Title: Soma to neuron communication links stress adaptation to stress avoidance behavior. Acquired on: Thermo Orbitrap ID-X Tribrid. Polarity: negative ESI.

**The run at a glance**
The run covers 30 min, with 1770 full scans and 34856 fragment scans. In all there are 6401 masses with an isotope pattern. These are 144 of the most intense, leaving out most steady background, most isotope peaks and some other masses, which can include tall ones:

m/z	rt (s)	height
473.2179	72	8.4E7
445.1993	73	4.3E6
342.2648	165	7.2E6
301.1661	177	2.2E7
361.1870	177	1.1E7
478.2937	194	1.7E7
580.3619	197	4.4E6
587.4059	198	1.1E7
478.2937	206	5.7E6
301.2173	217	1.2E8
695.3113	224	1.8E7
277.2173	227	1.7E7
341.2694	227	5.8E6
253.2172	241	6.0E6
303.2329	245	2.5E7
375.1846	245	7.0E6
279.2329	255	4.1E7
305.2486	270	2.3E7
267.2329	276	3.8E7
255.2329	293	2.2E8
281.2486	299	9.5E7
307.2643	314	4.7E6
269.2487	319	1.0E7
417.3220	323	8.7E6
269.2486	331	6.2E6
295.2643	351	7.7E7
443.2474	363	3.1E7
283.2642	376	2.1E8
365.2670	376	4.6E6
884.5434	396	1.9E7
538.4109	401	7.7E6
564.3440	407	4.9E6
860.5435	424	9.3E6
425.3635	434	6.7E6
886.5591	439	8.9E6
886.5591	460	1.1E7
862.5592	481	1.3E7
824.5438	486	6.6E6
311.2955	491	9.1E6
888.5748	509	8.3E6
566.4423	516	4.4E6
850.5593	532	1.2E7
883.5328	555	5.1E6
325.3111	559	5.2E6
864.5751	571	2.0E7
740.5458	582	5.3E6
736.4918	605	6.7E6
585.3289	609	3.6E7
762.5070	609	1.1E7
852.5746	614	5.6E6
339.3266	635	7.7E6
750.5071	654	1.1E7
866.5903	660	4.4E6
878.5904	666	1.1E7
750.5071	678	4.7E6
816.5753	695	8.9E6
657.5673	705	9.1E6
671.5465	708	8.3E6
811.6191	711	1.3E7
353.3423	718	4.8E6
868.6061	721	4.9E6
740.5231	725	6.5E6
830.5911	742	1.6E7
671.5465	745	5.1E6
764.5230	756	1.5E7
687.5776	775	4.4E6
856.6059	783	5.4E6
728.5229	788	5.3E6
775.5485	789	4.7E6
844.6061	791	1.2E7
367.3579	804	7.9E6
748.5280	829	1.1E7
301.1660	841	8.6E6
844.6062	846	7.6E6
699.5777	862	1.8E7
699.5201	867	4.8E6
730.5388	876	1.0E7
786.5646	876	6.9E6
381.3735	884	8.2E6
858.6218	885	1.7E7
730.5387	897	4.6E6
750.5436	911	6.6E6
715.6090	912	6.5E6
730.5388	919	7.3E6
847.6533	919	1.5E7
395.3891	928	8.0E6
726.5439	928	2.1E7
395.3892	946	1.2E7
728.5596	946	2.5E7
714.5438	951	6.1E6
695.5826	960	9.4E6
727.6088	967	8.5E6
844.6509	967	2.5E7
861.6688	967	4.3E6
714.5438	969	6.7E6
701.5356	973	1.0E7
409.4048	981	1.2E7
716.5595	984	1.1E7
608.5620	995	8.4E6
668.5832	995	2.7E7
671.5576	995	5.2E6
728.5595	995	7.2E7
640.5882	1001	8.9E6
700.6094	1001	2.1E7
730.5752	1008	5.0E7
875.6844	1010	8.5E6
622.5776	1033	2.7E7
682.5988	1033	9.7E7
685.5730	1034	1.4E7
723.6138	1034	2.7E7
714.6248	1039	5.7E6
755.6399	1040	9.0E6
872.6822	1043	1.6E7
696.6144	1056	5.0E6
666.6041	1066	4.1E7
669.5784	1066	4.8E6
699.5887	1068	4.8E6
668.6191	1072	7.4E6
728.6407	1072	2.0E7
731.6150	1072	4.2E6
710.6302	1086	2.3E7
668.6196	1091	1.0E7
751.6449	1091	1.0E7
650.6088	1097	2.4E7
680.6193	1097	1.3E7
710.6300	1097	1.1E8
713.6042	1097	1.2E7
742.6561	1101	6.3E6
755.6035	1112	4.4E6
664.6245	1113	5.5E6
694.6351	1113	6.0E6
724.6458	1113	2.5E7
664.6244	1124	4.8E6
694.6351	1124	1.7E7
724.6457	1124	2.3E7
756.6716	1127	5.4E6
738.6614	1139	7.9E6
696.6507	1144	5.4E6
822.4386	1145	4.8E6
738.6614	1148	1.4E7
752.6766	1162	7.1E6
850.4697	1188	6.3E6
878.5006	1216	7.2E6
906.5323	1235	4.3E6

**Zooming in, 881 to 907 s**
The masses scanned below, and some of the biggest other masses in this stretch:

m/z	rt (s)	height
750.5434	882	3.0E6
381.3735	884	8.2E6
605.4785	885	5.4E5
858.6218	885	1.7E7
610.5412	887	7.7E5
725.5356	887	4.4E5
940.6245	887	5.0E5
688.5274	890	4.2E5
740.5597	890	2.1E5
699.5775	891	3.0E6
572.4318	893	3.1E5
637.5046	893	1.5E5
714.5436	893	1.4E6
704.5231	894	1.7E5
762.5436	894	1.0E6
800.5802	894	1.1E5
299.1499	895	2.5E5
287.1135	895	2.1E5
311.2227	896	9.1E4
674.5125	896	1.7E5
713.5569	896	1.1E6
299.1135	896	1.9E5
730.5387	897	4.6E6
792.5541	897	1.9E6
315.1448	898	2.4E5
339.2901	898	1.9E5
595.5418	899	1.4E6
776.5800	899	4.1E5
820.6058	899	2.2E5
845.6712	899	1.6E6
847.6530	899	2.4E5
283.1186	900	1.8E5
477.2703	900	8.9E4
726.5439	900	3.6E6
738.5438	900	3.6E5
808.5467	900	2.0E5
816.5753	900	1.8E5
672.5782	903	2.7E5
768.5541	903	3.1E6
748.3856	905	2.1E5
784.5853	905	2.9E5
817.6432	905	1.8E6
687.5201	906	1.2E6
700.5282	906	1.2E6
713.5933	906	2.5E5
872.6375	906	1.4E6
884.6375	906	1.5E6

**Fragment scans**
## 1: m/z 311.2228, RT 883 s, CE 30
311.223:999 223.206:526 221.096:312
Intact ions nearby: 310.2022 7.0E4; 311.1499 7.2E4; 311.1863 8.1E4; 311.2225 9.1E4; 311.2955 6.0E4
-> Ion formula C18H31O4-; adduct and structure open. A better scan would help confirm this. Estimated probability 0.94. The spectrum may be mixed.
Annotated peaks: 223.206 = C15H27O- loss of C3H4O3; 311.223 = C18H31O4- precursor

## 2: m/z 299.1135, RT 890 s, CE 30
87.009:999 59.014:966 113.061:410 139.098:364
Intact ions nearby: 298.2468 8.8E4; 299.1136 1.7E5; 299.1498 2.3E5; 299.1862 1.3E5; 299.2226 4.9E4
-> Tentative composition C14H19O7-. Estimated probability 0.88. The spectrum may be mixed.
Annotated peaks: 59.014 = C2H3O2-; 87.009 = C3H3O3-; 113.061 = C6H9O2-

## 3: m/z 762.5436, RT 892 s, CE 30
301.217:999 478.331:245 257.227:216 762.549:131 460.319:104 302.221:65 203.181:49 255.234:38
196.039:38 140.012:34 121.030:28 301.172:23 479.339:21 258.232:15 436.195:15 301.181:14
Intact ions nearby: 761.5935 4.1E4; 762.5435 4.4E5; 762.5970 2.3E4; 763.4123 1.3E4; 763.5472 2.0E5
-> Likely formula C44H78NO7P ([M-H]-, ion C44H77NO7P-). Estimated probability 0.98. Class: Glycerophospholipids.
Annotated peaks: 203.181 = C15H23-; 257.227 = C19H29-; 301.217 = C20H29O2-; 460.319 = C24H47NO5P-; 478.331 = C24H49NO6P-; 762.549 = C44H77NO7P- precursor

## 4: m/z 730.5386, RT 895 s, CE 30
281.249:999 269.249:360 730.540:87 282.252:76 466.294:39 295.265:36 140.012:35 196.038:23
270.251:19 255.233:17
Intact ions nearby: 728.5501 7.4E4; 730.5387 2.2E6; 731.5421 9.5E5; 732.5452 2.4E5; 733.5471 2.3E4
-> phosphatidylethanolamine; PE 17:0_18:1; C40H78NO8P; [M-H]-.
Annotated peaks: 269.249 = C17H33O2-; 281.249 = C18H33O2-; 730.540 = C40H77NO8P- precursor

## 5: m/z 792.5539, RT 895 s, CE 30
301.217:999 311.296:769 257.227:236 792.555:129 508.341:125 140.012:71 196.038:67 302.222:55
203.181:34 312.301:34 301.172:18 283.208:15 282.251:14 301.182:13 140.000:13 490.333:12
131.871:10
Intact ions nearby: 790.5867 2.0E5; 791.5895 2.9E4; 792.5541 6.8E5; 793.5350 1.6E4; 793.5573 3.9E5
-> PE 20:0_20:5, C45H80NO8P, [M-H]-; phosphatidylethanolamine by its class-specific fragments. Double-bond positions are not determined.
Annotated peaks: 140.012 = C2H7NO4P-; 196.038 = C5H11NO5P-; 257.227 = C19H29-; 301.217 = C20H29O2-; 311.296 = C20H39O2-; 508.341 = C25H51NO7P-; 792.555 = C45H79NO8P- precursor

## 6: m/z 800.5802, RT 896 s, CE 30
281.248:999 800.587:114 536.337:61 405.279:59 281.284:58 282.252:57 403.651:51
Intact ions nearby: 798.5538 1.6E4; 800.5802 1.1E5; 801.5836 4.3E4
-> Ion formula C44H83NO9P-; adduct and structure open. Estimated probability 0.95.
Annotated peaks: 281.248 = C18H33O2-; 281.284 = C19H37O-; 405.279 = C28H37O2-; 536.337 = C26H51NO8P-; 800.587 = C44H83NO9P- precursor

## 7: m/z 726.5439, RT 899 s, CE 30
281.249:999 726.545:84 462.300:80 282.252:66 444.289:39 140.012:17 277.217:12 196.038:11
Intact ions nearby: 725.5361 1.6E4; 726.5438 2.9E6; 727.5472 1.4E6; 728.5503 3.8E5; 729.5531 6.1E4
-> [M-H]- of PE O-36:3, C41H78NO7P. Estimated probability 0.98.
Annotated peaks: 281.249 = C18H33O2-; 462.300 = C23H45NO6P-; 726.545 = C41H77NO7P- precursor

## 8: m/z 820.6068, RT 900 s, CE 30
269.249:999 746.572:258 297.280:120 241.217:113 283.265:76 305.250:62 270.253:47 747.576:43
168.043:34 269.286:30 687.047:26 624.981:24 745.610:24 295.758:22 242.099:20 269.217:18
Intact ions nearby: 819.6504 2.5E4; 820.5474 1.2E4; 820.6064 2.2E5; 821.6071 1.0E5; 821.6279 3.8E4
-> Lipid: PC 17:0_17:0 (C42H84NO8P, [M+CH3COO]-). The spectrum gives chain length, not branching or attachment site.
Annotated peaks: 241.217 = C15H29O2-; 269.249 = C17H33O2-; 283.265 = C18H35O2-; 297.280 = C19H37O2-; 746.572 = C41H81NO8P- loss of C3H6O2

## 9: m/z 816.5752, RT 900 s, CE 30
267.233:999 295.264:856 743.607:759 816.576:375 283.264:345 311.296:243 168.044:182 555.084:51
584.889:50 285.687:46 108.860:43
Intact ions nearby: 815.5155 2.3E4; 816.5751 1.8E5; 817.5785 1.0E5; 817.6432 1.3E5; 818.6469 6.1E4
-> Tentative composition C44H83NO10P-.
Annotated peaks: 168.044 = C4H11NO4P-; 267.233 = C17H31O2-; 283.264 = C18H35O2-; 295.264 = C19H35O2-; 311.296 = C20H39O2-; 816.576 = C44H83NO10P- precursor

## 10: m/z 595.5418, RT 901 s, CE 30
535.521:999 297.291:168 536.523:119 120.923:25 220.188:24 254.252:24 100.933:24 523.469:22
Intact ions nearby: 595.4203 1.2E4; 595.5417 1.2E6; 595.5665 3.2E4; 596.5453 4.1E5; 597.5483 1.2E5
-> Likely formula C34H68N2O2 ([M+CH3COO]-, ion C36H71N2O4-). Estimated probability 0.96. Class: Fatty Acyls.
Annotated peaks: 297.291 = C18H37N2O-; 535.521 = C34H67N2O2- loss of C2H4O2
Chance of each structure for C34H68N2O2 [M+CH3COO]-: N-[2-(hexadecanoylamino)ethyl]hexadecanamide, CCCCCCCCCCCCCCCC(=O)NCCNC(=O)CCCCCCCCCCCCCCC: 0.50; N-[4-(tetradecanoylamino)butyl]hexadecanamide, CCCCCCCCCCCCCCCC(=O)NCCCCNC(=O)CCCCCCCCCCCCC: 0.05; something else: 0.45

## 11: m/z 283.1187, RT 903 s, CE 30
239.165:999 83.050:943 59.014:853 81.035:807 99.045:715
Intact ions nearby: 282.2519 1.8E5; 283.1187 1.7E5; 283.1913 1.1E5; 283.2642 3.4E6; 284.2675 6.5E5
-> Tentative composition C14H19O6-. Estimated probability 0.72. The spectrum may be mixed.
Annotated peaks: 59.014 = C2H3O2-; 81.035 = C5H5O-; 83.050 = C5H7O-; 99.045 = C5H7O2-

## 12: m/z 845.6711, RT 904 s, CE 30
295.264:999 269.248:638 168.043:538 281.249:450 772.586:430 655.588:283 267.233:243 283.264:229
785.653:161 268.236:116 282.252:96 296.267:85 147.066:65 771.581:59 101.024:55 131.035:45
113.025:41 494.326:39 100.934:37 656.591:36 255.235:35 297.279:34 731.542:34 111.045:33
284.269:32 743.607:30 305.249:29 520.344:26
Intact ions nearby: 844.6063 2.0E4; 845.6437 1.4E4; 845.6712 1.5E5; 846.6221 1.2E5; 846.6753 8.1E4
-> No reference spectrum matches. Formula: undetermined.

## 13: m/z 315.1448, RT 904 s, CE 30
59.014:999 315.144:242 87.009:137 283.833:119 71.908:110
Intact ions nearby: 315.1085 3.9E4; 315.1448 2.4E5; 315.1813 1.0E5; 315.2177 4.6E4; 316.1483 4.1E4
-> Tentative composition C15H23O7-. A better scan would help confirm this. Estimated probability 0.88.
Annotated peaks: 59.014 = C2H3O2-; 87.009 = C3H3O3-; 315.144 = C15H23O7- precursor

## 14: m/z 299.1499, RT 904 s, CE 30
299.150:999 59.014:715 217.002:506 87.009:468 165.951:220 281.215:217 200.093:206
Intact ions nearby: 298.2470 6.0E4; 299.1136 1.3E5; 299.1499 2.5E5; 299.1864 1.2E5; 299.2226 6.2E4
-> Tentative composition C15H23O6-. A better scan would help confirm this. Estimated probability 0.90. The spectrum may be mixed.
Annotated peaks: 59.014 = C2H3O2-; 87.009 = C3H3O3-; 299.150 = C15H23O6- precursor

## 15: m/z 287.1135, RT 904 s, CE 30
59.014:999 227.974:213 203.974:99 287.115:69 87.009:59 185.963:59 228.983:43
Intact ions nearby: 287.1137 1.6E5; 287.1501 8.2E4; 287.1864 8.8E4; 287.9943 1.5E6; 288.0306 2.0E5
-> Tentative composition C13H19O7-. Estimated probability 0.56. The spectrum may be mixed.
Annotated peaks: 59.014 = C2H3O2-; 87.009 = C3H3O3-; 287.115 = C13H19O7- precursor

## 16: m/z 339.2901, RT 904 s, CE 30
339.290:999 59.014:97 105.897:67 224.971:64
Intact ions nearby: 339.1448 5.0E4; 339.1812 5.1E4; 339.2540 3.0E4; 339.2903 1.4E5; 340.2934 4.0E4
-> Tentative composition C21H39O3-. The spectrum may be mixed.

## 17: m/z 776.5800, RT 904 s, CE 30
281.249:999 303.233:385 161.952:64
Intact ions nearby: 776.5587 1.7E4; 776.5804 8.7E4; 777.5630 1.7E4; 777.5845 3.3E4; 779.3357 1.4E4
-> Likely the lipid PC O-33:1 (C41H82NO7P, [M+HCOO]-). Estimated probability 0.72.
Annotated peaks: 281.249 = C18H33O2-; 303.233 = C20H31O2-

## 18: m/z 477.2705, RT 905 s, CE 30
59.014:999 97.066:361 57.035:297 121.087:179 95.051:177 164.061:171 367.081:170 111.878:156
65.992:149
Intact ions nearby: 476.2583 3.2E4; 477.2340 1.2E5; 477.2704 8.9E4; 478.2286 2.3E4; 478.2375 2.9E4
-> Tentative composition C23H41O10-. Another ion of the same compound would help confirm this. Estimated probability 0.63. The spectrum may be mixed.
Annotated peaks: 57.035 = C3H5O-; 59.014 = C2H3O2-; 95.051 = C6H7O-; 97.066 = C6H9O-; 121.087 = C5H13O3-

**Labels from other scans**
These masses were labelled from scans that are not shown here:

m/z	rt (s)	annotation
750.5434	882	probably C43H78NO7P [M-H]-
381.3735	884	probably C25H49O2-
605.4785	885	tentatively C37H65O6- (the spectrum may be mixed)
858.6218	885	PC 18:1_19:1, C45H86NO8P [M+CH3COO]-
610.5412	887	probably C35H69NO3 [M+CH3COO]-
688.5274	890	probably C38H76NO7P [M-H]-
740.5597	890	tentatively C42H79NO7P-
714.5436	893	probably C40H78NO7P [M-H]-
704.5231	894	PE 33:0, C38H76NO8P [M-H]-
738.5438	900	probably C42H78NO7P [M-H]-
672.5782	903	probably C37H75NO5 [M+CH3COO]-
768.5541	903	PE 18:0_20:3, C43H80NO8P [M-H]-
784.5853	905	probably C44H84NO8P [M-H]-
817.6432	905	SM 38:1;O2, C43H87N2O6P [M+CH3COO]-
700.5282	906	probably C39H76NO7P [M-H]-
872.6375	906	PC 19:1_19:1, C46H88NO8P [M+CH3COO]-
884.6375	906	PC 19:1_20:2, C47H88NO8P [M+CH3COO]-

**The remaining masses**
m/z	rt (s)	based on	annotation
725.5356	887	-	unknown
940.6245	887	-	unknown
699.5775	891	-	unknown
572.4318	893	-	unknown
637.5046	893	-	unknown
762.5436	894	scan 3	probably C44H78NO7P [M-H]-
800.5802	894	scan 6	C44H83NO9P-
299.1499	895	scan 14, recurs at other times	tentatively C15H23O6- (the spectrum may be mixed) (perhaps background, or a peak's tail)
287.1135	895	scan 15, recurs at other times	tentatively C13H19O7- (the spectrum may be mixed) (perhaps background, or a peak's tail)
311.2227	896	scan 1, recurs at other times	probably C18H31O4- (the spectrum may be mixed) (perhaps background, or a peak's tail)
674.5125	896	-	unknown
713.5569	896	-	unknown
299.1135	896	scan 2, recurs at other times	tentatively C14H19O7- (the spectrum may be mixed) (perhaps background, or a peak's tail)
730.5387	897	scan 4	PE 17:0_18:1, C40H78NO8P [M-H]-
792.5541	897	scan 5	PE 20:0_20:5, C45H80NO8P [M-H]-
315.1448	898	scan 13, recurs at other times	tentatively C15H23O7- (perhaps background, or a peak's tail)
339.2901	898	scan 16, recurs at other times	tentatively C21H39O3- (the spectrum may be mixed) (perhaps background, or a peak's tail)
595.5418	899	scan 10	probably C34H68N2O2 [M+CH3COO]-
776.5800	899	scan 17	likely PC O-33:1, C41H82NO7P [M+HCOO]-
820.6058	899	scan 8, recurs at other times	PC 17:0_17:0, C42H84NO8P [M+CH3COO]- (perhaps background, or a peak's tail)
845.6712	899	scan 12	unknown
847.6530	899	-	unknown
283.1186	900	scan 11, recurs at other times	tentatively C14H19O6- (the spectrum may be mixed) (perhaps background, or a peak's tail)
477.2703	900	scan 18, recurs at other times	tentatively C23H41O10- (the spectrum may be mixed) (perhaps background, or a peak's tail)
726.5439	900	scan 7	PE O-36:3, C41H78NO7P [M-H]-
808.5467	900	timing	probably [M-H+CH3COONa]- of the molecule that gives 726.5439 (PE O-36:3)
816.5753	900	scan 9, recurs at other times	tentatively C44H83NO10P- (perhaps background, or a peak's tail)
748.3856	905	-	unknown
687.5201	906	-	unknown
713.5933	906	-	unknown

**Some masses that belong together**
- At 900 s, 2 masses probably come from one molecule, PE O-36:3 (C41H78NO7P): 726.5439 [M-H]- and 808.5467 [M-H+CH3COONa]-.